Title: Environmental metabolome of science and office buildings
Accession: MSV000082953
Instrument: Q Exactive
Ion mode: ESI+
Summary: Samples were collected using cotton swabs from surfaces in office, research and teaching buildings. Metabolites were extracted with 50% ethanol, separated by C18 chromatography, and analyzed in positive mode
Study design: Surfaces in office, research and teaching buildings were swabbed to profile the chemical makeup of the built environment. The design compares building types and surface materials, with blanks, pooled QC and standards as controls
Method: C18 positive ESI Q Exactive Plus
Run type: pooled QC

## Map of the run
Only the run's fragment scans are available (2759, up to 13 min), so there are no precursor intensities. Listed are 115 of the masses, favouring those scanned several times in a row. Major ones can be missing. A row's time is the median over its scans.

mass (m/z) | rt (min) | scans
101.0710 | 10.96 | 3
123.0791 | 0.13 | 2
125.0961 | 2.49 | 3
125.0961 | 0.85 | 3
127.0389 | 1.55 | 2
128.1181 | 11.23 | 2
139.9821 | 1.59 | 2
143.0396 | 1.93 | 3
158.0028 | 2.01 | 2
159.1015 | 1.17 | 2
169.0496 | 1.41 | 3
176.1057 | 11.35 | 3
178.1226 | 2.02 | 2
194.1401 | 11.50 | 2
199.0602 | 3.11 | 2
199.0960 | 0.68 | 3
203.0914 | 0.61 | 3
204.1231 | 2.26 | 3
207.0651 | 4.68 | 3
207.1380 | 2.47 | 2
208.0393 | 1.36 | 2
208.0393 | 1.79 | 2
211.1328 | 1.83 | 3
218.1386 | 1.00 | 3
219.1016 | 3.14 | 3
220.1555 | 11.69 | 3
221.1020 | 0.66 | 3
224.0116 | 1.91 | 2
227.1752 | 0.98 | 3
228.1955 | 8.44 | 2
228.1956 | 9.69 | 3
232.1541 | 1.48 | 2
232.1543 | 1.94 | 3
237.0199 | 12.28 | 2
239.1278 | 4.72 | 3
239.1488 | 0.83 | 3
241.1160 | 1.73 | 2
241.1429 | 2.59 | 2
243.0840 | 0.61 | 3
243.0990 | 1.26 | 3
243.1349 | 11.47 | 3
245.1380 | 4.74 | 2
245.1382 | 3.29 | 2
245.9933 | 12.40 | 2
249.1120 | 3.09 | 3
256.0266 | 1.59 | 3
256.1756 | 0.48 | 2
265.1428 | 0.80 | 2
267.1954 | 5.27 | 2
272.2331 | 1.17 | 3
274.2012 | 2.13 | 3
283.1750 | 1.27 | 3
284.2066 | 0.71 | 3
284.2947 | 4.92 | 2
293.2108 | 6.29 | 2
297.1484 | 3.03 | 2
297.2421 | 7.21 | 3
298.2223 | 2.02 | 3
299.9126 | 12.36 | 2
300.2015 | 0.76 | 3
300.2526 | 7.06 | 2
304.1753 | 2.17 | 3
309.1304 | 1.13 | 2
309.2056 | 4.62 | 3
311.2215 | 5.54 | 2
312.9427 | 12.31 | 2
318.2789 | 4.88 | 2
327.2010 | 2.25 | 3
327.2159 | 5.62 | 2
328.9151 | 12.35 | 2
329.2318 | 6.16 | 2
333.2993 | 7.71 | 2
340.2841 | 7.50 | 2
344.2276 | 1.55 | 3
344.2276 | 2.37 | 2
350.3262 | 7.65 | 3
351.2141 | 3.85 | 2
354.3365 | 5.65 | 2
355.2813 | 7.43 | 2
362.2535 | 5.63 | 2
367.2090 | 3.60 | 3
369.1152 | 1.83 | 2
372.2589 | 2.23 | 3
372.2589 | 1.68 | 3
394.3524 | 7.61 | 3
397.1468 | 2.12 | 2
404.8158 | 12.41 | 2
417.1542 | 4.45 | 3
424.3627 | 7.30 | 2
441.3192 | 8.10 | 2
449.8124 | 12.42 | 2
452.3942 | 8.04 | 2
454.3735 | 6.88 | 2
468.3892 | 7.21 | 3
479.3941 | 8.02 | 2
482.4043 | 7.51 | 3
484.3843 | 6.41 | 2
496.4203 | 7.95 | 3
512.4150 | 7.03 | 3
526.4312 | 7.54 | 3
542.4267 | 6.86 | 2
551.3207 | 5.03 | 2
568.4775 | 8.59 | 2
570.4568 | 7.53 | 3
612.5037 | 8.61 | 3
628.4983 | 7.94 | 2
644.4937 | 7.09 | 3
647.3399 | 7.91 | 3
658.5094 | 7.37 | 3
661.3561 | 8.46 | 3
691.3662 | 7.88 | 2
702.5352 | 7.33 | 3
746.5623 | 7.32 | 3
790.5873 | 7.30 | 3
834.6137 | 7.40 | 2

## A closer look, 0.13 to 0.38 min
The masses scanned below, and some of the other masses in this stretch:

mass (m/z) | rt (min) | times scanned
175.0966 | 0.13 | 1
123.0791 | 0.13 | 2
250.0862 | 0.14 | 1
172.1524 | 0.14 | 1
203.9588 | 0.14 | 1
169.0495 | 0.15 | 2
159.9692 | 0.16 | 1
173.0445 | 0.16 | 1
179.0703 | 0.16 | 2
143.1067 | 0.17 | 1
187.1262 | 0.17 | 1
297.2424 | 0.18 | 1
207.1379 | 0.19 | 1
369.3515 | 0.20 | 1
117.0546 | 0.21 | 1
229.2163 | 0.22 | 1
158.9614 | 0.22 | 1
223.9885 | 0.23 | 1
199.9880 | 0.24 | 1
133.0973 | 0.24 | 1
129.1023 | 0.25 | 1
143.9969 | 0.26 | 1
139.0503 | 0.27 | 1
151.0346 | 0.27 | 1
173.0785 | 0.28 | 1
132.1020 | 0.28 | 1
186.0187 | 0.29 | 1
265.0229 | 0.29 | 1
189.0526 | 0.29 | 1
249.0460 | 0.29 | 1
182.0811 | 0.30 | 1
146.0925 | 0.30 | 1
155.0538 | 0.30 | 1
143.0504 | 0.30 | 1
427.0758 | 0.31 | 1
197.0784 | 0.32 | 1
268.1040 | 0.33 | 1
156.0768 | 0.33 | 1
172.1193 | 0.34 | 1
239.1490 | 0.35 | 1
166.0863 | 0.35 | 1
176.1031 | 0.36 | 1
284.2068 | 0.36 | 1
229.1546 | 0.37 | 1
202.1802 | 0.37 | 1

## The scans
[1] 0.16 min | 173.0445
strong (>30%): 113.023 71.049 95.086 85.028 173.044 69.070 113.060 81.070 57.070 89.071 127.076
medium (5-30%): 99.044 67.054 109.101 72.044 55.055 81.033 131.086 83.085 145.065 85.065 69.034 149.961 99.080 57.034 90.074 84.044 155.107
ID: Ion formula probably C7H9O5+.
Peak assignments: m/z 55.055 C4H7+; m/z 57.034 C3H5O+; m/z 57.070 C4H9+; m/z 67.054 C5H7+; m/z 69.034 C4H5O+; m/z 71.049 C4H7O+; m/z 81.033 C5H5O+; m/z 85.028 C4H5O2+; m/z 85.065 C5H9O+; m/z 99.044 C5H7O2+; m/z 113.023 C5H5O3+; m/z 173.044 C7H9O5+ precursor

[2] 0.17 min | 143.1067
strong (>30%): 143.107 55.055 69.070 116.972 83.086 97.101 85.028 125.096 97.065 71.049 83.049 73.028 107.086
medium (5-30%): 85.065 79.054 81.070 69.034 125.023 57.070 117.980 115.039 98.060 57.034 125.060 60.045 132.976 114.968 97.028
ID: Neutral losses: H2O to 125.096, CH2O2 to 97.101, C2H6O to 97.065, C2H4O2 to 83.086. Low-mass fragments fit 125.096 C8H13O+, 98.060 C5H8NO+, 97.101 C7H13+, 97.065 C6H9O+, 85.065 C5H9O+, 85.028 C4H5O2+, 83.086 C6H11+, 83.049 C5H7O+, 81.070 C6H9+, 73.028 C3H5O2+, 71.049 C4H7O+, 69.070 C5H9+, 69.034 C4H5O+, 57.070 C4H9+, 57.034 C3H5O+, 55.055 C4H7+.

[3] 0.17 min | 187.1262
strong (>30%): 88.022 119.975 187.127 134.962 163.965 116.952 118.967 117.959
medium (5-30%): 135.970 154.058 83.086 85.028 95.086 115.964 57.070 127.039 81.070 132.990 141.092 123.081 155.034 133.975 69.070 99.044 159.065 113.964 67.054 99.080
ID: Likely inorganic or metal-containing ion. A better scan would help confirm this.

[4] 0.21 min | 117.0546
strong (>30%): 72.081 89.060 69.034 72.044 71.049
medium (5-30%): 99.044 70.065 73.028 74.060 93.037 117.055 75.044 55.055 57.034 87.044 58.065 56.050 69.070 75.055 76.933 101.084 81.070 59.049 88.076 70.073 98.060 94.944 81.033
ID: Neutral losses: H2O to 99.044, CO to 89.060, C2H2O to 75.044, CH2O2 to 71.049. Low-mass fragments fit 99.044 C5H7O2+, 89.060 C4H9O2+, 87.044 C4H7O2+, 75.055 C2H7N2O+, 75.044 C3H7O2+, 73.028 C3H5O2+, 72.044 C3H6NO+, 71.049 C4H7O+, 69.070 C5H9+, 69.034 C4H5O+, 59.049 C3H7O+, 57.034 C3H5O+, 56.050 C3H6N+, 55.055 C4H7+.

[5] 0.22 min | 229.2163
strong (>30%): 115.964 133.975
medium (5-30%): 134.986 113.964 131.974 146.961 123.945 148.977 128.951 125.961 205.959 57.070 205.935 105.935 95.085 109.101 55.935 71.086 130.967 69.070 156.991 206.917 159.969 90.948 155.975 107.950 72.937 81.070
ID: Composition C14H29O2+; not identified further. A better scan would help confirm this. Much of the strong signal is not assigned to this ion.

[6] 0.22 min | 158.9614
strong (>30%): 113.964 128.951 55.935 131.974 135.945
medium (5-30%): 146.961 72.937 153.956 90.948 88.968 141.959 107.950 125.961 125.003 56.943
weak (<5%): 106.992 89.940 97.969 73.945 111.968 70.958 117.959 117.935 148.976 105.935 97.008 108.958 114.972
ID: Likely salt cluster ion.

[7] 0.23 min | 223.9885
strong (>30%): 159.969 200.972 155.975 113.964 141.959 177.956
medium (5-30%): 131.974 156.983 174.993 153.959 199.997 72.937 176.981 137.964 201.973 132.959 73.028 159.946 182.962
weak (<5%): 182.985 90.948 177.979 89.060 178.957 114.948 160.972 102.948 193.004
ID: Likely inorganic or metal-containing ion.

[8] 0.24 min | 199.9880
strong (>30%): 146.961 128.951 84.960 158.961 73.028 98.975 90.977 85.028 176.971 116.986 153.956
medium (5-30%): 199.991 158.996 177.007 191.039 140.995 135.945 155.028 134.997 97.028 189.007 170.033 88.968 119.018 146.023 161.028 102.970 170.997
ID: Likely iron adduct ion: FeC5H8N2O3+. A better scan would help confirm this.

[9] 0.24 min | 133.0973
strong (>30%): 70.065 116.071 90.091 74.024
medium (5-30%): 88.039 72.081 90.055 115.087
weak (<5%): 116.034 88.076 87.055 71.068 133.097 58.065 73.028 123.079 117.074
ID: [M+H]+ of C5H12N2O2, probably Ornithine, NCCCC(N)C(=O)O. Likely class: Carboxylic acids and derivatives.
Peak assignments: m/z 70.065 C4H8N+; m/z 72.081 C4H10N+; m/z 74.024 C2H4NO2+; m/z 88.039 C3H6NO2+; m/z 88.076 C4H10NO+; m/z 90.055 C3H8NO2+; m/z 90.091 C4H12NO+; m/z 115.087 C5H11N2O+; m/z 116.071 C5H10NO2+; m/z 133.097 C5H13N2O2+ precursor
Chance of each structure for C5H12N2O2 [M+H]+: 0.75 Ornithine, NCCCC(N)C(=O)O; 0.25 something else

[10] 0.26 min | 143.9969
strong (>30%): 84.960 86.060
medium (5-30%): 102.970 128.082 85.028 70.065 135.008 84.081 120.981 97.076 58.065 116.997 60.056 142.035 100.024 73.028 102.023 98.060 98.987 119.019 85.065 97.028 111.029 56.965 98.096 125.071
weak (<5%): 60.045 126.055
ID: Low-mass fragments fit 97.028 C5H5O2+.

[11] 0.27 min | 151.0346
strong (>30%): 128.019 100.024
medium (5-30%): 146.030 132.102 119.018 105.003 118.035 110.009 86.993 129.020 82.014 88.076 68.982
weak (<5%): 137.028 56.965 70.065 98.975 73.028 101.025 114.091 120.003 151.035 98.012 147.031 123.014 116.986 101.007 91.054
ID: Likely magnesium adduct ion: MgC5H7N2O2+.

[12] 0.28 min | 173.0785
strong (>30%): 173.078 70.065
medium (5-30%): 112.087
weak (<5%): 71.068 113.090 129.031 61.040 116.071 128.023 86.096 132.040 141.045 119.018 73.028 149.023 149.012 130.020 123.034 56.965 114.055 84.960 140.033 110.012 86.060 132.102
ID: Low-mass fragments fit 116.071 C5H10NO2+, 112.087 C5H10N3+, 70.065 C4H8N+.

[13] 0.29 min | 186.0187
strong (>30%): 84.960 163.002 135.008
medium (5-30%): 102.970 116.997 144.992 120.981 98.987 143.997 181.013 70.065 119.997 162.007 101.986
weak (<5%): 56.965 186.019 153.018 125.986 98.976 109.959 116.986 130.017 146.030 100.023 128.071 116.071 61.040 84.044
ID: Likely calcium adduct ion: CaC4H8N3O3+.

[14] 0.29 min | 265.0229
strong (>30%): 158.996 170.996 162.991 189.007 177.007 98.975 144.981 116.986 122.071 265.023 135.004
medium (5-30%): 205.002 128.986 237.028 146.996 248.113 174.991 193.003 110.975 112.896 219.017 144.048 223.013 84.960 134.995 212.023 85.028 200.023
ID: Likely calcium adduct ion: CaC7H13O8+.

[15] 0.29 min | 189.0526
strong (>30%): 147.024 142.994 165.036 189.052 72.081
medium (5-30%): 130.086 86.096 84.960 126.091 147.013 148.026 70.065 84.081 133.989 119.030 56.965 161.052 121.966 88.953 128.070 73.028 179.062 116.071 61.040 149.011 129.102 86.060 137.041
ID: Low-mass fragments fit 86.060 C4H8NO+, 84.081 C5H10N+, 73.028 C3H5O2+, 72.081 C4H10N+, 70.065 C4H8N+.

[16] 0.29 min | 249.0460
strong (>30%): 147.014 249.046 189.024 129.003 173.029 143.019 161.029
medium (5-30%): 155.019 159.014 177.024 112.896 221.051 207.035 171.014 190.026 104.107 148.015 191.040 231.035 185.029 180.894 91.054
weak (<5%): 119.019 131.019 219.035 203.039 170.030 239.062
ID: Neutral losses: CO to 221.051, C2H2O to 207.035, C2H4O2 to 189.024.

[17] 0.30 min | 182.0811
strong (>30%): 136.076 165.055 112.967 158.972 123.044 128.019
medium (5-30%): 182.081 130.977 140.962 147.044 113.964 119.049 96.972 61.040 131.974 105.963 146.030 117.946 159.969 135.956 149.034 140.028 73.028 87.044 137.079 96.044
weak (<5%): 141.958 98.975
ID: Tentatively Tyrosine, NC(Cc1ccc(O)cc1)C(=O)O (C9H11NO3, [M+H]+).
Peak assignments: m/z 73.028 C3H5O2+; m/z 87.044 C4H7O2+; m/z 96.044 C5H6NO+; m/z 119.049 C8H7O+; m/z 123.044 C7H7O2+; m/z 136.076 C8H10NO+; m/z 147.044 C9H7O2+; m/z 165.055 C9H9O3+; m/z 182.081 C9H12NO3+ precursor
Chance of each structure for C9H11NO3 [M+H]+: 0.65 Tyrosine, NC(Cc1ccc(O)cc1)C(=O)O; 0.35 something else

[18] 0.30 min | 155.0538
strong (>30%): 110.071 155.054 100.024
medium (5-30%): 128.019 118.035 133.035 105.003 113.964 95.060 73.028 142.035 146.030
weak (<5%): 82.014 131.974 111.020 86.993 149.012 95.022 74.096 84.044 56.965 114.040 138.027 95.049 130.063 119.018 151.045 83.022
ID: Ion formula probably C3H8N4NaO2+. Much of the strong signal is not assigned to this ion.

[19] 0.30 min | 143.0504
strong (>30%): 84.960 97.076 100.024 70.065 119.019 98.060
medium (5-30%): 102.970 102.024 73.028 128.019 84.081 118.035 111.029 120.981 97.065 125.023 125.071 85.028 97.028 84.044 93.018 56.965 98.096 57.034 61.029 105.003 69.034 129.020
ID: Low-mass fragments fit 97.076 C5H9N2+, 70.065 C4H8N+.

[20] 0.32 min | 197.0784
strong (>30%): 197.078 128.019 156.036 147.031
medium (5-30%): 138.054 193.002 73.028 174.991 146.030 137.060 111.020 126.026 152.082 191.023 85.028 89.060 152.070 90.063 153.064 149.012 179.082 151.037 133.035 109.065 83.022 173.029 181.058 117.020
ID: Composition C8H14NaO4+; not identified further. This ion alone may not settle the call. Much of the strong signal is not assigned to this ion.

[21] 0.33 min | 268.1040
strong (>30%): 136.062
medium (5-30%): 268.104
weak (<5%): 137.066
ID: [M+H]+ of C10H13N5O4, probably Adenosine, Nc1ncnc2c1ncn2C1OC(CO)C(O)C1O.
Peak assignments: m/z 136.062 C5H6N5+ protonated adenine; m/z 268.104 C10H14N5O4+ precursor
Chance of each structure for C10H13N5O4 [M+H]+: 0.81 Adenosine, Nc1ncnc2c1ncn2C1OC(CO)C(O)C1O; 0.19 something else

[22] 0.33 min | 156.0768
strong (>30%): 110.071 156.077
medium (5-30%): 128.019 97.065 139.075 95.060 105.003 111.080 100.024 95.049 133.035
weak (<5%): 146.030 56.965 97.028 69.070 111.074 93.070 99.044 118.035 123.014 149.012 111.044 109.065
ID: Ion C6H10N3O2+, likely [M+H]+ of C6H9N3O2; structure open. A better scan would help confirm this.
Peak assignments: m/z 95.060 C5H7N2+; m/z 110.071 C5H8N3+; m/z 156.077 C6H10N3O2+ precursor
Chance of each structure for C6H9N3O2 [M+H]+: 0.43 histidine, NC(Cc1c[nH]cn1)C(=O)O; 0.57 something else

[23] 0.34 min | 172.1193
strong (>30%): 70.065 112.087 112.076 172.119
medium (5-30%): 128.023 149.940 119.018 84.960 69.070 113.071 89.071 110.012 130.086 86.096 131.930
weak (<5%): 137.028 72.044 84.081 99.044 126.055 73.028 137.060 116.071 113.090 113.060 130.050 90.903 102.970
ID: Ion C6H14N5O+, likely [M+H]+ of C6H13N5O; structure open.
Peak assignments: m/z 70.065 C4H8N+; m/z 72.044 C3H6NO+; m/z 89.071 C3H9N2O+; m/z 112.087 C5H10N3+; m/z 113.071 C5H9N2O+; m/z 172.119 C6H14N5O+ precursor

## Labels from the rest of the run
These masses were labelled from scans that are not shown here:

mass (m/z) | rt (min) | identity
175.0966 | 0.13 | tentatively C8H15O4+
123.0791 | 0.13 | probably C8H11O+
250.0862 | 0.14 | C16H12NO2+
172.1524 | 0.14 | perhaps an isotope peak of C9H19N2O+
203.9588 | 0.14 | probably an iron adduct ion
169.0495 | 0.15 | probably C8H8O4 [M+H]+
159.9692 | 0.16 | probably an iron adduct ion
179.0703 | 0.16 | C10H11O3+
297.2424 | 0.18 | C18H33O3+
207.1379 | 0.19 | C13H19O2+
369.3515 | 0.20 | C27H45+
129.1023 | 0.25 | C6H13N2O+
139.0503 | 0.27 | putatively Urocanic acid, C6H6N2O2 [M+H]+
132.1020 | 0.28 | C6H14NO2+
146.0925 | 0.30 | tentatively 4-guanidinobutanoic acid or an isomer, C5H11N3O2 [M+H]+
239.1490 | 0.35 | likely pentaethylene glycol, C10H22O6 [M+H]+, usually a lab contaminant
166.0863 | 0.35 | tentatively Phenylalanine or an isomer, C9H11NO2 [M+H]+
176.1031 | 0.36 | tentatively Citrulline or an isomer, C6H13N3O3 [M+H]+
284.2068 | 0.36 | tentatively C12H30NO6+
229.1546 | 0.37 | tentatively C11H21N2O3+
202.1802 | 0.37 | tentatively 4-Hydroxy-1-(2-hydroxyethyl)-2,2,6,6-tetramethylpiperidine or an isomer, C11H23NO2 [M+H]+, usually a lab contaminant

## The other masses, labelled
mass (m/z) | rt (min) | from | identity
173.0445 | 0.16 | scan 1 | tentatively C7H9O5+
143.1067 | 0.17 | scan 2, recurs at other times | unknown (perhaps background, or a peak's tail)
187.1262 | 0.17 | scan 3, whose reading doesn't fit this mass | unknown
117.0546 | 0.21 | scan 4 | unknown
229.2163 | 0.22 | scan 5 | probably C14H29O2+ (the spectrum may be mixed)
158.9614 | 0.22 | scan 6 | probably a salt cluster ion
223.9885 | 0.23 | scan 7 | probably an inorganic or metal-containing ion
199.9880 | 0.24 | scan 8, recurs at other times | probably an iron adduct ion (perhaps background, or a peak's tail)
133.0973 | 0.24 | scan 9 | likely Ornithine, C5H12N2O2 [M+H]+
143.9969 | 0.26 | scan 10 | unknown
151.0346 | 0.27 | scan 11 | probably a magnesium adduct ion
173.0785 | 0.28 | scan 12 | unknown
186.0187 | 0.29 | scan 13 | probably a calcium adduct ion
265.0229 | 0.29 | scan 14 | probably a calcium adduct ion
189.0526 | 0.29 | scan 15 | unknown
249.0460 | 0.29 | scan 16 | unknown
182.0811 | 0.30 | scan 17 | tentatively Tyrosine, C9H11NO3 [M+H]+
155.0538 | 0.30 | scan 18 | tentatively C3H8N4NaO2+ (the spectrum may be mixed)
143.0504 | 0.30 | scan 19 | unknown
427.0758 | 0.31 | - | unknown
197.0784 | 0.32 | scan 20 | probably C8H14NaO4+ (the spectrum may be mixed)
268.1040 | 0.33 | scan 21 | likely Adenosine, C10H13N5O4 [M+H]+
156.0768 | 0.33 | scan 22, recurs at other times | probably C6H9N3O2 [M+H]+ (perhaps background, or a peak's tail)
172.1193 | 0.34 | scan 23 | probably C6H13N5O [M+H]+